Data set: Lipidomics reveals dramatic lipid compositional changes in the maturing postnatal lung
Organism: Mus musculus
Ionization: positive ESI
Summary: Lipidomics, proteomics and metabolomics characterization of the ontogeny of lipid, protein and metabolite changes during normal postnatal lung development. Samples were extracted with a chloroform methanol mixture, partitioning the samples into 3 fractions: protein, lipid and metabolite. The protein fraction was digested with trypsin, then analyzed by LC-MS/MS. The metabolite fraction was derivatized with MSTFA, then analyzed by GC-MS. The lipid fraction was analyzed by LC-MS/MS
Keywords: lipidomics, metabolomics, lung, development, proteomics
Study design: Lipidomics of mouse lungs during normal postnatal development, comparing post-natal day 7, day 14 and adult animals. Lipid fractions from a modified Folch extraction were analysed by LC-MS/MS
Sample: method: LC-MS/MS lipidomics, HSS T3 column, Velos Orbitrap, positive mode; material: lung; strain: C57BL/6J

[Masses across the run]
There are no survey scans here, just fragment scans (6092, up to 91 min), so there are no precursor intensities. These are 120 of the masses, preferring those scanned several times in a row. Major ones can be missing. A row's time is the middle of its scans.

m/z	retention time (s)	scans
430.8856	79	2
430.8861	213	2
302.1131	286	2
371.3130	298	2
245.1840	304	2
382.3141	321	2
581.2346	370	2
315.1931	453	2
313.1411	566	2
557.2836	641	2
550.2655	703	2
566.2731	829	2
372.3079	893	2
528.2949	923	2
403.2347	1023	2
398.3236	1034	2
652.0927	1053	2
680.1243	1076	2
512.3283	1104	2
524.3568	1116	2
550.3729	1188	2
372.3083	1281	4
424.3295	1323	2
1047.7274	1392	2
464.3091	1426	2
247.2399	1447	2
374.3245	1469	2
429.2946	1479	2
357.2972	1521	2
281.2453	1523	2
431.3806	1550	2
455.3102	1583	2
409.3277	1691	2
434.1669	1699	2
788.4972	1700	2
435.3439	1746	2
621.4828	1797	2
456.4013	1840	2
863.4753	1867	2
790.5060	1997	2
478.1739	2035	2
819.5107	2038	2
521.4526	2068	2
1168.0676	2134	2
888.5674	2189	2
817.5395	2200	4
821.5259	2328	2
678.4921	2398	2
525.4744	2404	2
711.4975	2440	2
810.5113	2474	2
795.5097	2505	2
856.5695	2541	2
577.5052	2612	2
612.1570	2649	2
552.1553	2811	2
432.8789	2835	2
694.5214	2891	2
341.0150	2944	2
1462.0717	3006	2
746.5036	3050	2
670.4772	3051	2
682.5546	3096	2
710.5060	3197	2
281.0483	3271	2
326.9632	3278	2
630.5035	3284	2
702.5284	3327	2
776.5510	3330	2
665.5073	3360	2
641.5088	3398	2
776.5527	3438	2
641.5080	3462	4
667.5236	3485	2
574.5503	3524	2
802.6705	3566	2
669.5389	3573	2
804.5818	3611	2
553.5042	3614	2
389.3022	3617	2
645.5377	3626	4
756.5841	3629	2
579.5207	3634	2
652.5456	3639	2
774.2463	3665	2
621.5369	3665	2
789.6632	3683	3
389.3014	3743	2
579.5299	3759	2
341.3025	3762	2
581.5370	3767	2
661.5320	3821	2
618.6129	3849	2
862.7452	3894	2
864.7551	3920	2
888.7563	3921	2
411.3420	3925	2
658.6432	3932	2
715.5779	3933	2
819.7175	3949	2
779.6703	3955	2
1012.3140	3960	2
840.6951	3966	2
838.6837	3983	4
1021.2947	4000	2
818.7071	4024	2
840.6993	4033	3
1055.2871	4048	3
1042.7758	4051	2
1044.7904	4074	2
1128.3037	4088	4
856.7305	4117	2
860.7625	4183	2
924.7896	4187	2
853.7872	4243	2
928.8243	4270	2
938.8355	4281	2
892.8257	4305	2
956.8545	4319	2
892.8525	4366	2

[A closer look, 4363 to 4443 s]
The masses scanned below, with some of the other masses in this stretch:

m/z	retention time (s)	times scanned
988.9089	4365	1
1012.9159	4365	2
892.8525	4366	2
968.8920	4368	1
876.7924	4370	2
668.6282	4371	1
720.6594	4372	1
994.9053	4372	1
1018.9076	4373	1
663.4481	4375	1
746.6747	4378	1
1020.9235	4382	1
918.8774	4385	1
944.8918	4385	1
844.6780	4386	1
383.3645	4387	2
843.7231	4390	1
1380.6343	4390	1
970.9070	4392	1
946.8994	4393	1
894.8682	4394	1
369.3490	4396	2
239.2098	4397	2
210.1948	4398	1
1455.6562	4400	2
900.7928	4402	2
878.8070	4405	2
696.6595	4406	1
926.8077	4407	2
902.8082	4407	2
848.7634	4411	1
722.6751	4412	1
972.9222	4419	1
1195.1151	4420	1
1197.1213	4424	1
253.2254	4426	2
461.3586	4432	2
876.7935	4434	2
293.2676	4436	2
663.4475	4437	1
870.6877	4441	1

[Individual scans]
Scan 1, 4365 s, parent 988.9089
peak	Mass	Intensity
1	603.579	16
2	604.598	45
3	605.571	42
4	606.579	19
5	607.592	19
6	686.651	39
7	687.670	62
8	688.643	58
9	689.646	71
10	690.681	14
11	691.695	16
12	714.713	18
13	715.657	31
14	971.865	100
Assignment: Best ion formula, uncertain: C63H120NO6+. The selected precursor is its M+2 isotope peak.

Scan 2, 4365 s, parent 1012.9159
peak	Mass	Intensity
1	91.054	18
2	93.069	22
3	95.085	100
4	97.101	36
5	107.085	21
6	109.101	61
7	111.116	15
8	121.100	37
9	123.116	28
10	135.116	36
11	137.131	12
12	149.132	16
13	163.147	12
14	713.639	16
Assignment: Best ion formula, uncertain: C65H122NO6+.
Peak assignments: 91.054 C7H7+; 93.069 C7H9+; 95.085 C7H11+; 97.101 C7H13+; 107.085 C8H11+; 109.101 C8H13+; 111.116 C8H15+; 121.100 C9H13+; 123.116 C9H15+; 135.116 C10H15+; 137.131 C10H17+; 149.132 C11H17+; 163.147 C12H19+; 713.639 C47H85O4+

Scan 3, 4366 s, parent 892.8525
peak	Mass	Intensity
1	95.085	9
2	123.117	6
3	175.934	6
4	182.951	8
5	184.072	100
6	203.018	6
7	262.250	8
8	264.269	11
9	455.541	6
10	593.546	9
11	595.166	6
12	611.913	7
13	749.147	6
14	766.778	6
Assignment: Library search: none. No confident formula. By mass alone: 123.117 C9H15+, 95.085 C7H11+.

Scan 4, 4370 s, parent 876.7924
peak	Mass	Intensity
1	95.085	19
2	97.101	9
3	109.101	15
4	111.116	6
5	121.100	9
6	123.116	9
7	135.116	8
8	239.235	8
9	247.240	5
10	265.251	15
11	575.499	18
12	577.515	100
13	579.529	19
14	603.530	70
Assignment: Lipid: TG 52:2 (C55H102O6, [M+NH4]+).
Peak assignments: 95.085 C7H11+; 97.101 C7H13+; 109.101 C8H13+; 111.116 C8H15+; 121.100 C9H13+; 123.116 C9H15+; 135.116 C10H15+; 239.235 C16H31O+; 247.240 C18H31+; 265.251 C18H33O+; 575.499 C37H67O4+; 577.515 C37H69O4+; 579.529 C37H71O4+; 603.530 C39H71O4+

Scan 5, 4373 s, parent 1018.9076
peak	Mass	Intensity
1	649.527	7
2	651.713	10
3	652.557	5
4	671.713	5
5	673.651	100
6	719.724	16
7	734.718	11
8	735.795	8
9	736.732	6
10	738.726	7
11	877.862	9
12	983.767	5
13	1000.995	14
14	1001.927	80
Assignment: Best ion formula, uncertain: C67H120NO5+.

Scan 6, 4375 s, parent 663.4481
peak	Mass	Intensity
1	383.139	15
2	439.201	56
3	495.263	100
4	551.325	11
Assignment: [M+H]+ of C42H63O4P; probably Tris(2,4-di-tert-butylphenyl)phosphate, CC(C)(C)c1ccc(OP(=O)(Oc2ccc(C(C)(C)C)cc2C(C)(C)C)Oc2ccc(C(C)(C)C)cc2C(C)(C)C)c(C(C)(C)C)c1 or a near isomer. Estimated probability 0.83.
Peak assignments: 383.139 C22H24O4P+; 439.201 C26H32O4P+; 495.263 C30H40O4P+; 551.325 C34H48O4P+
Ranked candidates for C42H63O4P [M+H]+: Tris(2,4-di-tert-butylphenyl)phosphate, CC(C)(C)c1ccc(OP(=O)(Oc2ccc(C(C)(C)C)cc2C(C)(C)C)Oc2ccc(C(C)(C)C)cc2C(C)(C)C)c(C(C)(C)C)c1: 0.43; tris(3,5-ditert-butylphenyl) phosphate, CC(C)(C)c1cc(OP(=O)(Oc2cc(C(C)(C)C)cc(C(C)(C)C)c2)Oc2cc(C(C)(C)C)cc(C(C)(C)C)c2)cc(C(C)(C)C)c1: 0.03; something else: 0.54

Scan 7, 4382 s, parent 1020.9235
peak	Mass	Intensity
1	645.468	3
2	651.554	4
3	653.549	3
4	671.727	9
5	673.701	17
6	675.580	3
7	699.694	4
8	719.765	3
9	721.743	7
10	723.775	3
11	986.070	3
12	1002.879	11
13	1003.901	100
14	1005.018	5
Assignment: Best ion formula, uncertain: C67H122NO5+. Estimated probability 0.53.
Peak assignments: 1003.901 C67H119O5+

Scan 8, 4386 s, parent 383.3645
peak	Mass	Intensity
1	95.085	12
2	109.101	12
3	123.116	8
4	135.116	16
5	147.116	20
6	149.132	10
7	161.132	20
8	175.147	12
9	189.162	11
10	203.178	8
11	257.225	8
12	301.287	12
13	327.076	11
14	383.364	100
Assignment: Ion formula C28H47+; adduct and structure open. Estimated probability 1.00. Likely class: Steroids and steroid derivatives.
Peak assignments: 95.085 C7H11+; 109.101 C8H13+; 123.116 C9H15+; 135.116 C10H15+; 147.116 C11H15+; 149.132 C11H17+; 161.132 C12H17+; 175.147 C13H19+; 189.162 C14H21+; 203.178 C15H23+; 257.225 C19H29+; 301.287 C22H37+; 383.364 precursor

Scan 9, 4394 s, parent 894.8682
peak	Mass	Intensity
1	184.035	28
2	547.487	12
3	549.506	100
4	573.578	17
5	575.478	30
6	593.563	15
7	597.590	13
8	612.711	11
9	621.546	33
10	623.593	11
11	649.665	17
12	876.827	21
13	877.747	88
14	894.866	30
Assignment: Best ion formula, uncertain: C57H114NO5+. The selected precursor is its M+2 isotope peak.

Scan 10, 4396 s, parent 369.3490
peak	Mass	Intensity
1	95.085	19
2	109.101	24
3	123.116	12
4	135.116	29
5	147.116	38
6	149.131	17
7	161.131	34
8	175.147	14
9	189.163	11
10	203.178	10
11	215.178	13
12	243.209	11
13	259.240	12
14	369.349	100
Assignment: Ion formula C27H45+; adduct and structure open. Estimated probability 1.00.
Peak assignments: 95.085 C7H11+; 109.101 C8H13+; 123.116 C9H15+; 135.116 C10H15+; 147.116 C11H15+; 149.131 C11H17+; 161.131 C12H17+; 175.147 C13H19+; 189.163 C14H21+; 203.178 C15H23+; 215.178 C16H23+; 243.209 C18H27+; 259.240 C19H31+; 369.349 precursor

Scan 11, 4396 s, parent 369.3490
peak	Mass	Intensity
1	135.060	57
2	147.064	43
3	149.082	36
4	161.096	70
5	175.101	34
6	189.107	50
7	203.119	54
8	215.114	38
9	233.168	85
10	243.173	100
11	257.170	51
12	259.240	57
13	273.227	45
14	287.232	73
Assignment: Ion formula C27H45+; adduct and structure open. This scan alone may not settle the call. Much of the strong signal is not assigned to this ion.

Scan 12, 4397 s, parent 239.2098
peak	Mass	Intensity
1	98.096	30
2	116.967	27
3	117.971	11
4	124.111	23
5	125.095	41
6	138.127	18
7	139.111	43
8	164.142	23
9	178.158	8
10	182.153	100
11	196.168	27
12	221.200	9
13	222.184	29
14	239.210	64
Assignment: Likely formula C14H26N2O ([M+H]+, ion C14H27N2O+). Estimated probability 0.71.
Peak assignments: 98.096 C6H12N+; 124.111 C8H14N+; 125.095 C8H13O+; 138.127 C9H16N+; 139.111 C9H15O+; 164.142 C11H18N+; 178.158 C12H20N+; 182.153 C11H20NO+; 196.168 C12H22NO+; 221.200 C14H25N2+; 222.184 C14H24NO+; 239.210 precursor

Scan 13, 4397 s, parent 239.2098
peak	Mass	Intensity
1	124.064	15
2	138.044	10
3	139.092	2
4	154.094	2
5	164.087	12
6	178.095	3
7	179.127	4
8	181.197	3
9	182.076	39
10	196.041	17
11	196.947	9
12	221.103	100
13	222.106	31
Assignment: Ion formula C14H27N2O+; adduct and structure open. This scan alone may not settle the call. Much of the strong signal is not assigned to this ion.

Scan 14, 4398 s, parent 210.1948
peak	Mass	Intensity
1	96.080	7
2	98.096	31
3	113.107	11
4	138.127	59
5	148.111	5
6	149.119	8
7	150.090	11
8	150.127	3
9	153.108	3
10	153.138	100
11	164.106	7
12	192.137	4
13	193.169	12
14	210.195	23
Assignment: Likely formula C12H23N3 ([M+H]+, ion C12H24N3+). Estimated probability 0.85.
Peak assignments: 96.080 C6H10N+; 98.096 C6H12N+; 113.107 C6H13N2+; 138.127 C9H16N+; 153.138 C9H17N2+; 193.169 C12H21N2+; 210.195 precursor

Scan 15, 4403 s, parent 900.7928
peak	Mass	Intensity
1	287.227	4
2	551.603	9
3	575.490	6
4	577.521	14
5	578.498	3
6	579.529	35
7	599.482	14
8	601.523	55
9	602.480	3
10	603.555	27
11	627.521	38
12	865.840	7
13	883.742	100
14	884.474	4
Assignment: Ion formula C55H107NNaO6+; adduct and structure open. This ion alone may not settle the call.

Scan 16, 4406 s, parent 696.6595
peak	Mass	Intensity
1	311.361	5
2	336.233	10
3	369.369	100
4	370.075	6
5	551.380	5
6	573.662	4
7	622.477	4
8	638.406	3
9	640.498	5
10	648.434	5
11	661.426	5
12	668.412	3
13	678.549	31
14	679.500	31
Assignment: Best ion formula, uncertain: C47H86NO2+. Much of the strong signal is not assigned to this ion.

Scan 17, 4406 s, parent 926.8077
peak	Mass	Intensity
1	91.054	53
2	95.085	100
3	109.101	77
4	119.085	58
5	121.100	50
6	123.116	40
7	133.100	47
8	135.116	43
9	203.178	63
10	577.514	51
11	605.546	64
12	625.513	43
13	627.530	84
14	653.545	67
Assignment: Level 3: TG 56:5 | C59H104O6 | [M+NH4]+.
Peak assignments: 91.054 C7H7+; 95.085 C7H11+; 109.101 C8H13+; 119.085 C9H11+; 121.100 C9H13+; 123.116 C9H15+; 133.100 C10H13+; 135.116 C10H15+; 203.178 C15H23+; 577.514 C37H69O4+; 605.546 C39H73O4+; 625.513 C41H69O4+; 627.530 C41H71O4+; 653.545 C43H73O4+

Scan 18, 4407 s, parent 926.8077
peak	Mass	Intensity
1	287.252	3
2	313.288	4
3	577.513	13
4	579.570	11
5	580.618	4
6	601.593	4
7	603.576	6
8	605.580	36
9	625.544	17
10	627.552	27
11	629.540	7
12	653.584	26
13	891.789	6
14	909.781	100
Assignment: Best ion formula, uncertain: C59H108NO6+.
Peak assignments: 627.552 C38H75O6+; 653.584 C44H77O3+; 909.781 C59H105O6+

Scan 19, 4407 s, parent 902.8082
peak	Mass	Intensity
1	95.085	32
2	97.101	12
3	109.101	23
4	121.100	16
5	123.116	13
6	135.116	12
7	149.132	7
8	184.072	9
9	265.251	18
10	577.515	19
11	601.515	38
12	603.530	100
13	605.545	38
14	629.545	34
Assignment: [M+NH4]+ of TG 54:3, C57H104O6 (rule-based lipid annotation).
Peak assignments: 95.085 C7H11+; 97.101 C7H13+; 109.101 C8H13+; 121.100 C9H13+; 123.116 C9H15+; 135.116 C10H15+; 149.132 C11H17+; 265.251 C18H33O+; 577.515 C37H69O4+; 601.515 C39H69O4+; 603.530 C39H71O4+; 605.545 C39H73O4+; 629.545 C41H73O4+

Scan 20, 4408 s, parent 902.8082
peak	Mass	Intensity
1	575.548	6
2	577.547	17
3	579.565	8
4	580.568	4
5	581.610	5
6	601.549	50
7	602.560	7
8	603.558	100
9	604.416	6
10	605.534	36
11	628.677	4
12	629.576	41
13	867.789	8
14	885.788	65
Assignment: Ion formula C57H108NO6+; adduct and structure open.

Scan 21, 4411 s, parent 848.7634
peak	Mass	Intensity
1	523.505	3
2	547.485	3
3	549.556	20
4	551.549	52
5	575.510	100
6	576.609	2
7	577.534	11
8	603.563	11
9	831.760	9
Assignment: Best ion formula, uncertain: C53H102NO6+. Estimated probability 0.72.
Peak assignments: 549.556 C37H73O2+

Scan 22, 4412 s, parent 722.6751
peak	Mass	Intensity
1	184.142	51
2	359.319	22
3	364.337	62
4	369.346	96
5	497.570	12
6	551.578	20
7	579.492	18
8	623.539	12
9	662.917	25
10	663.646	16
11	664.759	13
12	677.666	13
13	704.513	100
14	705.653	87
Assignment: Best ion formula, uncertain: C49H88NO2+. Much of the strong signal is not assigned to this ion.

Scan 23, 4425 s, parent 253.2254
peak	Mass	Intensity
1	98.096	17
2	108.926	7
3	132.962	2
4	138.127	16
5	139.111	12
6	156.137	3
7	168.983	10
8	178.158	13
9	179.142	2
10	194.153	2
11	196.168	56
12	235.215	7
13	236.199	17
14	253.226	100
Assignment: Ion formula C15H29N2O+; adduct and structure open. Estimated probability 0.99.
Peak assignments: 98.096 C6H12N+; 138.127 C9H16N+; 139.111 C9H15O+; 156.137 C9H18NO+; 178.158 C12H20N+; 196.168 C12H22NO+; 235.215 C15H27N2+; 236.199 C15H26NO+; 253.226 precursor

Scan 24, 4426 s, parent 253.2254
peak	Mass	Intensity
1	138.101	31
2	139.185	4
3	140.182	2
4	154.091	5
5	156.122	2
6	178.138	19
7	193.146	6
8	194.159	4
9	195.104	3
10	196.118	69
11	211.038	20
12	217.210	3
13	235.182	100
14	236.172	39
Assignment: Ion formula C15H29N2O+; adduct and structure open. This scan alone may not settle the call. Much of the strong signal is not assigned to this ion.

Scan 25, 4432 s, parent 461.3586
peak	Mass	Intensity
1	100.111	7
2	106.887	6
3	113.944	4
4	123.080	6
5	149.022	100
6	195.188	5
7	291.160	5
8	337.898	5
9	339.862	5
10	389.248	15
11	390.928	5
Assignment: Likely formula C29H48O4 ([M+H]+, ion C29H49O4+). Estimated probability 0.81.
Peak assignments: 123.080 C8H11O+; 149.022 C8H5O3+
Ranked candidates for C29H48O4 [M+H]+: 1-O-decyl 2-O-undecyl benzene-1,2-dicarboxylate, CCCCCCCCCCCOC(=O)c1ccccc1C(=O)OCCCCCCCCCC: 0.18; 2-henicosoxycarbonylbenzoic acid, CCCCCCCCCCCCCCCCCCCCCOC(=O)c1ccccc1C(=O)O: 0.09; something else: 0.73

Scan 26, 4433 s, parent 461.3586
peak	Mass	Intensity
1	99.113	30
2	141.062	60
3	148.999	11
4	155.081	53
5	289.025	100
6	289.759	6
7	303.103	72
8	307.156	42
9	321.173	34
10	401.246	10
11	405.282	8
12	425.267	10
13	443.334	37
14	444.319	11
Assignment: Best ion formula, uncertain: C29H49O4+. This scan alone may not settle the call. Much of the strong signal is not assigned to this ion.

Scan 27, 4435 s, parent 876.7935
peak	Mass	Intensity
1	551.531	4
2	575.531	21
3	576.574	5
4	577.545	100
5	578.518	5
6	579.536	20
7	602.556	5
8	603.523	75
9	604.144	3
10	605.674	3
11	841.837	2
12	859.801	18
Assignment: Best ion formula, uncertain: C55H106NO6+. This scan alone may not settle the call.

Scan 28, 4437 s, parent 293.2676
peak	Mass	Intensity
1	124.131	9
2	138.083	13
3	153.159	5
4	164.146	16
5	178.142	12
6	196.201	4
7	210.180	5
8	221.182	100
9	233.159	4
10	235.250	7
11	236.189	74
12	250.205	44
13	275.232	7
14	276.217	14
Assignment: Ion formula C17H33N4+; adduct and structure open. This scan alone may not settle the call. Much of the strong signal is not assigned to this ion.

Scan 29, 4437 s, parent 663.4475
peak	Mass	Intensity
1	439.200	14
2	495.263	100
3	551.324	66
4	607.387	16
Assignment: [M+H]+, C42H63O4P, CC(C)(C)c1ccc(OP(=O)(Oc2ccc(C(C)(C)C)cc2C(C)(C)C)Oc2ccc(C(C)(C)C)cc2C(C)(C)C)c(C(C)(C)C)c1, Tris(2,4-di-tert-butylphenyl)phosphate [level 2].
Peak assignments: 439.200 C26H32O4P+; 495.263 C30H40O4P+; 551.324 C34H48O4P+; 607.387 C38H56O4P+

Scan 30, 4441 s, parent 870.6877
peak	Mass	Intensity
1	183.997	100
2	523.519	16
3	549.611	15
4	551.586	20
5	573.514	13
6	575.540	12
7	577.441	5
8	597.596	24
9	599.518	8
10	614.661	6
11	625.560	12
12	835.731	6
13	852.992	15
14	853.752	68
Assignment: Best ion formula, uncertain: C50H97NO8P+. Much of the strong signal is not assigned to this ion.

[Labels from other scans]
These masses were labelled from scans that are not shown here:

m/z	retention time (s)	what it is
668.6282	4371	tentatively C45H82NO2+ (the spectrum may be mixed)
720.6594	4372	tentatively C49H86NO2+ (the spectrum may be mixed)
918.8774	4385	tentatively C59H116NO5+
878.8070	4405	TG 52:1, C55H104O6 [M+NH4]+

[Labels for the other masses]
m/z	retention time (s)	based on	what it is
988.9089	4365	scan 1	perhaps an isotope peak of C63H120NO6+
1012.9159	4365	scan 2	tentatively C65H122NO6+
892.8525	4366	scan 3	not assigned
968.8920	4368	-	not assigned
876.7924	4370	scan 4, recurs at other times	TG 52:2, C55H102O6 [M+NH4]+ (perhaps background, or a peak's tail)
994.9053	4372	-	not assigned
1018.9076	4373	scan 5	tentatively C67H120NO5+
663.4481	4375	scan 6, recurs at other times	likely Tris(2,4-di-tert-butylphenyl)phosphate or an isomer, C42H63O4P [M+H]+, usually a lab contaminant (perhaps background, or a peak's tail)
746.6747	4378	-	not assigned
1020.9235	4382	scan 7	tentatively C67H122NO5+
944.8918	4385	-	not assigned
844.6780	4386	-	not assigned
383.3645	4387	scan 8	C28H47+
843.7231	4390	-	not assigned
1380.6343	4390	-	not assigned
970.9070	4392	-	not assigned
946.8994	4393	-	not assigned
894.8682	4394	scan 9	perhaps an isotope peak of C57H114NO5+
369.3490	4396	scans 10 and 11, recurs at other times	C27H45+ (perhaps background, or a peak's tail)
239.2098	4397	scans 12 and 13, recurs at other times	probably C14H26N2O [M+H]+ (perhaps background, or a peak's tail)
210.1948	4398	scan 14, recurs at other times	probably C12H23N3 [M+H]+ (perhaps background, or a peak's tail)
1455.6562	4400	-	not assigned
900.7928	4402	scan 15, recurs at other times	probably C55H107NNaO6+ (perhaps background, or a peak's tail)
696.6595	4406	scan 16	tentatively C47H86NO2+ (the spectrum may be mixed)
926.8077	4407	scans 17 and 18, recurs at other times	TG 56:5, C59H104O6 [M+NH4]+ (perhaps background, or a peak's tail)
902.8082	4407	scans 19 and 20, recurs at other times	TG 54:3, C57H104O6 [M+NH4]+ (perhaps background, or a peak's tail)
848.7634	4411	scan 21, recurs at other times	tentatively C53H102NO6+ (perhaps background, or a peak's tail)
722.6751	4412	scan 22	tentatively C49H88NO2+ (the spectrum may be mixed)
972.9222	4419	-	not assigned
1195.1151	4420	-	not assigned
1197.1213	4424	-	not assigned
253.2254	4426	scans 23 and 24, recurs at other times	C15H29N2O+ (perhaps background, or a peak's tail)
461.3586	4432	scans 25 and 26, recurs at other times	probably C29H48O4 [M+H]+ (perhaps background, or a peak's tail)
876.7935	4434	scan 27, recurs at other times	tentatively C55H106NO6+ (perhaps background, or a peak's tail)
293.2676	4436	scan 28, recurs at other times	probably C17H33N4+ (the spectrum may be mixed) (perhaps background, or a peak's tail)
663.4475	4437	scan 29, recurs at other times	putatively Tris(2,4-di-tert-butylphenyl)phosphate, C42H63O4P [M+H]+, usually a lab contaminant (perhaps background, or a peak's tail)
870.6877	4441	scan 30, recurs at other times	tentatively C50H97NO8P+ (the spectrum may be mixed) (perhaps background, or a peak's tail)